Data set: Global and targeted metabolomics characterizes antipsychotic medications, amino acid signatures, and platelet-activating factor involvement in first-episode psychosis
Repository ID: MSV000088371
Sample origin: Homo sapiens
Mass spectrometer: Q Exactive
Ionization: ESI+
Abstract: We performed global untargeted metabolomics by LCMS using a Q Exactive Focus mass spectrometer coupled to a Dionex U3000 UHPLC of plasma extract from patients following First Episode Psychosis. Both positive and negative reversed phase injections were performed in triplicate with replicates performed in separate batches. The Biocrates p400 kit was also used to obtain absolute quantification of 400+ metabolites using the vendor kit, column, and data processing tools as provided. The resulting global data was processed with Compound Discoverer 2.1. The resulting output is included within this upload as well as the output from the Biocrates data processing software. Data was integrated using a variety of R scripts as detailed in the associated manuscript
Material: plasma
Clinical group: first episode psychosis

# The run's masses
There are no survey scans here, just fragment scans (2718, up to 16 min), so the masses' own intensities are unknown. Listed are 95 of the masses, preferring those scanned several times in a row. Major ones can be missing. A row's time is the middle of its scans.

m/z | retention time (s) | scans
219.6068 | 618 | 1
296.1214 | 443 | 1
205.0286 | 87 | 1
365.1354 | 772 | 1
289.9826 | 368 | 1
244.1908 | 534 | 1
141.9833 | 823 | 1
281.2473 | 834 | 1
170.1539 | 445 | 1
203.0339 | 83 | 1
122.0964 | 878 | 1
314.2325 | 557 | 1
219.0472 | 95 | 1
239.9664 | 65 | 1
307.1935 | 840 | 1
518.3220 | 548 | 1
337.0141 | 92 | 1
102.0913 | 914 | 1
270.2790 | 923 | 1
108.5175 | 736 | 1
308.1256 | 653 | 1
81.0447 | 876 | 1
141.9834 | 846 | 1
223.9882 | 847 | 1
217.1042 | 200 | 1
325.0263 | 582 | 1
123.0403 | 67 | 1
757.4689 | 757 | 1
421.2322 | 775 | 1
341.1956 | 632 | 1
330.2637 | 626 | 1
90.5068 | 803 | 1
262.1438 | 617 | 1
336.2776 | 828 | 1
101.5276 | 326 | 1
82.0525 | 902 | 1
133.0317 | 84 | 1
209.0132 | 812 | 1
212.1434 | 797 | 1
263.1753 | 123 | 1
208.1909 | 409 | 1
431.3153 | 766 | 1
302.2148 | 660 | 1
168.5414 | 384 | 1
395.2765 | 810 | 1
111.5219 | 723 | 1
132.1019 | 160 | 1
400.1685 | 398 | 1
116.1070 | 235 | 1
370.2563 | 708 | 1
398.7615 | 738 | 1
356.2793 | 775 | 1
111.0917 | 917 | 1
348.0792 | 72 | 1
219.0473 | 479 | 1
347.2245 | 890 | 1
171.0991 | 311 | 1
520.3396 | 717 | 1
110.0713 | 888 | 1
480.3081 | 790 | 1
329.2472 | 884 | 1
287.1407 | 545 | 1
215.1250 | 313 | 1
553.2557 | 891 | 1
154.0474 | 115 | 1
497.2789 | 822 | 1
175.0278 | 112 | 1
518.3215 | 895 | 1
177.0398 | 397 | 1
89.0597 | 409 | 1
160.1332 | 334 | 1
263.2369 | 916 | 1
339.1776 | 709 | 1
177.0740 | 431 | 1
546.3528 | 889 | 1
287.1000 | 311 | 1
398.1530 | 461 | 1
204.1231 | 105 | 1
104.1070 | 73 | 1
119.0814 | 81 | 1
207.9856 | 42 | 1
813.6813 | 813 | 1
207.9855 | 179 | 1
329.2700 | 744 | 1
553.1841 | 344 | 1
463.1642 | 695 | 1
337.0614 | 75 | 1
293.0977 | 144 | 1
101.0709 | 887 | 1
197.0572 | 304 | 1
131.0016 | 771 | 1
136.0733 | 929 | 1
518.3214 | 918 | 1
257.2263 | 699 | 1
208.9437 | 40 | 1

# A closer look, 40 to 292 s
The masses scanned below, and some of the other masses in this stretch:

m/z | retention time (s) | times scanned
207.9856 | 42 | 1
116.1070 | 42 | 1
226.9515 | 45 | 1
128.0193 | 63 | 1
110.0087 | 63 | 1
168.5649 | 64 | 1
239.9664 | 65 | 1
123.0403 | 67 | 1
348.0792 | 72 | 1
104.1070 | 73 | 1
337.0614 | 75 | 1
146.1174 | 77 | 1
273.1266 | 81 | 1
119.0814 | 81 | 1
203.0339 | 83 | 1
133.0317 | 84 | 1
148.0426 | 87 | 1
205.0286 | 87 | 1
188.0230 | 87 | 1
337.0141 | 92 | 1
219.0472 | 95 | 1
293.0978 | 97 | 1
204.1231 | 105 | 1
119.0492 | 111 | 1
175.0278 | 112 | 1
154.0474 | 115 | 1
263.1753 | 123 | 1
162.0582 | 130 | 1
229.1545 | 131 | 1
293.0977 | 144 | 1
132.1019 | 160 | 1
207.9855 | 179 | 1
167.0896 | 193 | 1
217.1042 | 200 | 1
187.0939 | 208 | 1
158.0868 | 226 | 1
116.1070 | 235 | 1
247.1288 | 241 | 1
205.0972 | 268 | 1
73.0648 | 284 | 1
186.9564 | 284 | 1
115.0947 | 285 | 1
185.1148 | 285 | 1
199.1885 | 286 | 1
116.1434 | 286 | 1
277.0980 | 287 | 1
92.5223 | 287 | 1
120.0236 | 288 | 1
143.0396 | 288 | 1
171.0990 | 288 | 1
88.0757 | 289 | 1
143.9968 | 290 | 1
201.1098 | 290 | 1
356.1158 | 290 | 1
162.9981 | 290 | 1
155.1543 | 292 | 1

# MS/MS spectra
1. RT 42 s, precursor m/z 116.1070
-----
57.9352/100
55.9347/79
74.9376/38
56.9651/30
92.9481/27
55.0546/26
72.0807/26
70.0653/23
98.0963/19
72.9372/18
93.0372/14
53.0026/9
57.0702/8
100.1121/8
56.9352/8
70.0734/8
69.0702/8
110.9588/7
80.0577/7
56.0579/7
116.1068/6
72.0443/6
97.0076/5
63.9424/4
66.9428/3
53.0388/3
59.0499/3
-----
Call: Ion formula C6H14NO+; adduct and structure open. Much of the strong signal is not assigned to this ion.

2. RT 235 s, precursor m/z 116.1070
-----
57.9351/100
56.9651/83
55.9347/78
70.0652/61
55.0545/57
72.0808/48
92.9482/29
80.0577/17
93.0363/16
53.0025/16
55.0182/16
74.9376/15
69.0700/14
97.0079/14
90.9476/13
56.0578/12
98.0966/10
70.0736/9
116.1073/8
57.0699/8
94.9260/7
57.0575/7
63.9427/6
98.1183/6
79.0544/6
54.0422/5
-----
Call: Ion formula C6H14NO+; adduct and structure open.

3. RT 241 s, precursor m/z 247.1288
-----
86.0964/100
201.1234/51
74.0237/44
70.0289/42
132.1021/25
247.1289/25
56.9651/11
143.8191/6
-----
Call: Ion C10H19N2O5+, likely [M+H]+ of C10H18N2O5; structure open. Estimated probability 0.98.
Structure candidates for C10H18N2O5 [M+H]+, most likely first: beta-Aspartylleucine, CC(C)CC(NC(=O)CC(N)C(=O)O)C(=O)O (0.43); Asp-Ile, CCC(C)C(NC(=O)C(N)CC(=O)O)C(=O)O (0.03); something else (0.54)
Annotated peaks: 70.0289: C3H4NO+; 74.0237: C2H4NO2+; 86.0964: C5H12N+; 132.1021: C6H14NO2+; 201.1234: C9H17N2O3+ (CH2O2 lost); 247.1289: C10H19N2O5+ precursor

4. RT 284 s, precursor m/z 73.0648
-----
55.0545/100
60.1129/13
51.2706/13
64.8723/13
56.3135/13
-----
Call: Ion C4H9O+, likely [M+H]+ of C4H8O; structure open. This scan alone may not settle the call. Estimated probability 0.72.
Structure candidates for C4H8O [M+H]+, most likely first: Butanone, CCC(C)=O (0.28); 2-methylpropanal, CC(C)C=O (0.22); Butanal, CCCC=O (0.09); something else (0.41)
Annotated peaks: 55.0545: C4H7+ (H2O lost)

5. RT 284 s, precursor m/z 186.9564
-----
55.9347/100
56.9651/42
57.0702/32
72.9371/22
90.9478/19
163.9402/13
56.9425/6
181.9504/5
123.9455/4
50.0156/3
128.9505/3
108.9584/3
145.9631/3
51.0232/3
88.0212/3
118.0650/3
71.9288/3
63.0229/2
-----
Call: Likely inorganic or metal-containing ion. Estimated probability 0.80.

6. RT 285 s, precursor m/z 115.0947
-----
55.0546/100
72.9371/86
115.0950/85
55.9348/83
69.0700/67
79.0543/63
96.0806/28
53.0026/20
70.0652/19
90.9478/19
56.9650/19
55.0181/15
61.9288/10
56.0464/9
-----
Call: [M+H]+ of C6H11NO; best candidate, uncertain: Caprolactam, OC1=NCCCCC1. The selected precursor is its M+1 isotope peak. Estimated probability 0.67.

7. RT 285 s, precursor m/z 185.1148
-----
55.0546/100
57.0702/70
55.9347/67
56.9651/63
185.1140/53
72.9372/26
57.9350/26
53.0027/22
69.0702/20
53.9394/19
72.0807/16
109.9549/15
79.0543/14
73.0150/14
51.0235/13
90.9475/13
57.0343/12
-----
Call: By mass alone: 57.0702 C4H9+.

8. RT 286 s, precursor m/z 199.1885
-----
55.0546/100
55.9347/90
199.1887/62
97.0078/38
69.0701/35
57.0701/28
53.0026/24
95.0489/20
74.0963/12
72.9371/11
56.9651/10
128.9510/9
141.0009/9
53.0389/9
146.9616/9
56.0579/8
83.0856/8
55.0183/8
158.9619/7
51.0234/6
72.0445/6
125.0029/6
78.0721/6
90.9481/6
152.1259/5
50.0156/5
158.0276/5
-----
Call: By mass alone: 74.0963 C4H12N+.

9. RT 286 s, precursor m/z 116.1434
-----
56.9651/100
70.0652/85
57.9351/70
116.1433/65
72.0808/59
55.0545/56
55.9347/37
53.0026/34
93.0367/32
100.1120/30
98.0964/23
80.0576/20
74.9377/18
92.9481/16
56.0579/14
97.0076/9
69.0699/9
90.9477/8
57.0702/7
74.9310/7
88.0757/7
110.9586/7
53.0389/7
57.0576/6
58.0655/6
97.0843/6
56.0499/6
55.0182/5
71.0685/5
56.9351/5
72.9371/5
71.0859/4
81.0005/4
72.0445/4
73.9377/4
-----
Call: Best ion formula, uncertain: C7H18N+. This spectrum alone may not be enough to confirm it. Much of the strong signal is not assigned to this ion.

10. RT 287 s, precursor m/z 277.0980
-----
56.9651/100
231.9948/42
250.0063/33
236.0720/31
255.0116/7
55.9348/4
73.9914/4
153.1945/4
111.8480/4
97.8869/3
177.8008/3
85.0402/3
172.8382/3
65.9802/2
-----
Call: Likely calcium adduct ion: CaC14H18N2Na+. Estimated probability 0.79.

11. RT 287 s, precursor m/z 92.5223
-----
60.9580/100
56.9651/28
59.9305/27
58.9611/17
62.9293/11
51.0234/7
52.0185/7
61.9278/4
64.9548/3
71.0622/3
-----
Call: Unassigned.

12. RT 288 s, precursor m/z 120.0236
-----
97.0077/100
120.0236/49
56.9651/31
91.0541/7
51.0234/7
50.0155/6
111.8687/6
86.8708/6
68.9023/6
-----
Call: Not annotated.

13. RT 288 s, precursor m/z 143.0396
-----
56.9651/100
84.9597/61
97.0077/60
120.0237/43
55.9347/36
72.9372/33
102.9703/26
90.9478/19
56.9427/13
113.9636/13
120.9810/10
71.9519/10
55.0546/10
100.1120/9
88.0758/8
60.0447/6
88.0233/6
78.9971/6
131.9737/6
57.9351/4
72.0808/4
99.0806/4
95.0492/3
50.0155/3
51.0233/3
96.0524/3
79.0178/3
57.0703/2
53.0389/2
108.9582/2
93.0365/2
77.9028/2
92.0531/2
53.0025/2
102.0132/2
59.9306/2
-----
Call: Not annotated.

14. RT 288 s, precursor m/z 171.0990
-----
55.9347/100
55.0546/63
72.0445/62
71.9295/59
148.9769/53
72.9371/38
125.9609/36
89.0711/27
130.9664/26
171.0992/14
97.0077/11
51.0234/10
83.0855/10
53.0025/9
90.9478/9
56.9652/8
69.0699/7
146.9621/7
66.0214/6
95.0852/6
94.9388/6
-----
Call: No annotation.

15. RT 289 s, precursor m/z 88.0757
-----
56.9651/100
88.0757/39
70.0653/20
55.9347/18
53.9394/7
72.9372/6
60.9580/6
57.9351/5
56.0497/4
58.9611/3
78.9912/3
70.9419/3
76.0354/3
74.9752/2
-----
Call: Ion C4H10NO+, likely [M+H]+ of C4H9NO; structure open. Much of the strong signal is not assigned to this ion.

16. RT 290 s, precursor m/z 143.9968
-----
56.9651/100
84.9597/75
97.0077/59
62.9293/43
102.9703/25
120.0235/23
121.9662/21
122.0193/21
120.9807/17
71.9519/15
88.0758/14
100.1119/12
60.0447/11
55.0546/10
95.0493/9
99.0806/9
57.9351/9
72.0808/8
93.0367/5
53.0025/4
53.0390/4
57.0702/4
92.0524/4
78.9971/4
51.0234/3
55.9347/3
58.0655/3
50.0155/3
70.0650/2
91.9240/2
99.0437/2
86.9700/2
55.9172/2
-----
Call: No confident match or formula.

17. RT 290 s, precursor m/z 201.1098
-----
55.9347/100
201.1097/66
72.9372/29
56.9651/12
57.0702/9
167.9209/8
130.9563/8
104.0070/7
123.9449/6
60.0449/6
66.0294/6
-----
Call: Likely inorganic or metal-containing ion. This scan alone may not settle the call. Estimated probability 0.78.

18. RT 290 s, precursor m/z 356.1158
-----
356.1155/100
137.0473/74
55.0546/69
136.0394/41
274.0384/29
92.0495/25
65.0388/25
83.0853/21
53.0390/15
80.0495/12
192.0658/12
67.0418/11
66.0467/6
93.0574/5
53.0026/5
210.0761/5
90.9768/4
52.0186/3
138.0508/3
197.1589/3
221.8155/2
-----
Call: Candidate ion formulas, none certain: C19H19ClN3O2+ 0.52; C16H22NO6S+ 0.40. If right, neutral C19H18ClN3O2, [M+H]+. Under C19H19ClN3O2+: assigned ions: 274.0384 C13H9ClN3O2+, 137.0473 C4H10ClN2O+, 136.0394 C7H6NO2+, 92.0495 C6H6N+, 83.0853 C6H11+, 80.0495 C5H6N+, 65.0388 C5H5+, 55.0546 C4H7+, 53.0390 C4H5+, 53.0026 C3HO+, 52.0186 C3H2N+.

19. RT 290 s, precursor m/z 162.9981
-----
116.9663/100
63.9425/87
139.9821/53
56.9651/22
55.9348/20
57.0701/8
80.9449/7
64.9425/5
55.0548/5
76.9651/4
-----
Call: Likely inorganic or metal-containing ion. Estimated probability 0.80.

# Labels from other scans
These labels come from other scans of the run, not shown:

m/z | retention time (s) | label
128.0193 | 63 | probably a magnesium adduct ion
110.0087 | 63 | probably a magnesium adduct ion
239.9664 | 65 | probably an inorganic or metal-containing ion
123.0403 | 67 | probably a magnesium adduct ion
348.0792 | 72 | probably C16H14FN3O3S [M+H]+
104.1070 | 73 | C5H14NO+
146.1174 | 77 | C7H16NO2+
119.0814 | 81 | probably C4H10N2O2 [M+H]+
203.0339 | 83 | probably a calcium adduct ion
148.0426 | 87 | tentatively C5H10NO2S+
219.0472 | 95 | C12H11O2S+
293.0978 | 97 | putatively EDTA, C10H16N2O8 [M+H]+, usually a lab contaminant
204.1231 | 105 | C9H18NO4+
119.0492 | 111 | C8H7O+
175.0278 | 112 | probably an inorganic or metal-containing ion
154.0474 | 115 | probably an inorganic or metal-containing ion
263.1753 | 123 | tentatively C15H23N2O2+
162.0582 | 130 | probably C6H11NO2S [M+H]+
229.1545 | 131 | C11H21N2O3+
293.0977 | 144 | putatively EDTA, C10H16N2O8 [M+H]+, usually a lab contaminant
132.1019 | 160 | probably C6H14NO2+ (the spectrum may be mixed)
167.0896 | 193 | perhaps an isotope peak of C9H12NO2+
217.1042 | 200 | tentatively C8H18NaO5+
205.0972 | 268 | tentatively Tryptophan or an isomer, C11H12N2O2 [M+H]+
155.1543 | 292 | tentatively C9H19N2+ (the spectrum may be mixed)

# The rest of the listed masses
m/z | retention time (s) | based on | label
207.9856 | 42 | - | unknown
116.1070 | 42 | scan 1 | probably C6H14NO+ (the spectrum may be mixed)
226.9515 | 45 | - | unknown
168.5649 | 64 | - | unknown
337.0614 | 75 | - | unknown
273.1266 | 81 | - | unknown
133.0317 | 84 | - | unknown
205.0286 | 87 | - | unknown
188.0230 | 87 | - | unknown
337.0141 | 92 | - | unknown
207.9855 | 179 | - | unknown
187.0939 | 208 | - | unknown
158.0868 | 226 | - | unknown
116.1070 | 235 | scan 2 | probably C6H14NO+
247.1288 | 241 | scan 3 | probably C10H18N2O5 [M+H]+
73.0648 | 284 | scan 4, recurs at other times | probably C4H8O [M+H]+ (perhaps background, or a peak's tail)
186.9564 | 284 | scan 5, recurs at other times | probably an inorganic or metal-containing ion (perhaps background, or a peak's tail)
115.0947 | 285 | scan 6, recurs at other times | perhaps an isotope peak of C6H12NO+ (perhaps background, or a peak's tail)
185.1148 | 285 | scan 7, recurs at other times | unknown (perhaps background, or a peak's tail)
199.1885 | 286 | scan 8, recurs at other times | unknown (perhaps background, or a peak's tail)
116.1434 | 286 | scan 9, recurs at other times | tentatively C7H18N+ (the spectrum may be mixed) (perhaps background, or a peak's tail)
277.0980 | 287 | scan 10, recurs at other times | probably a calcium adduct ion (perhaps background, or a peak's tail)
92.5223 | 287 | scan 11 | unknown
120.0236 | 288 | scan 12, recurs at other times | unknown (perhaps background, or a peak's tail)
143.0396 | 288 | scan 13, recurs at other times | unknown (perhaps background, or a peak's tail)
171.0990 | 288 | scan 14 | unknown
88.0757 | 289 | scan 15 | probably C4H9NO [M+H]+ (the spectrum may be mixed)
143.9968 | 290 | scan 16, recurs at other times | unknown (perhaps background, or a peak's tail)
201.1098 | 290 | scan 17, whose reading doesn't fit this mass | unknown
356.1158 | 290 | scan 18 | unknown
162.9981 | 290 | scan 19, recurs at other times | probably an inorganic or metal-containing ion (perhaps background, or a peak's tail)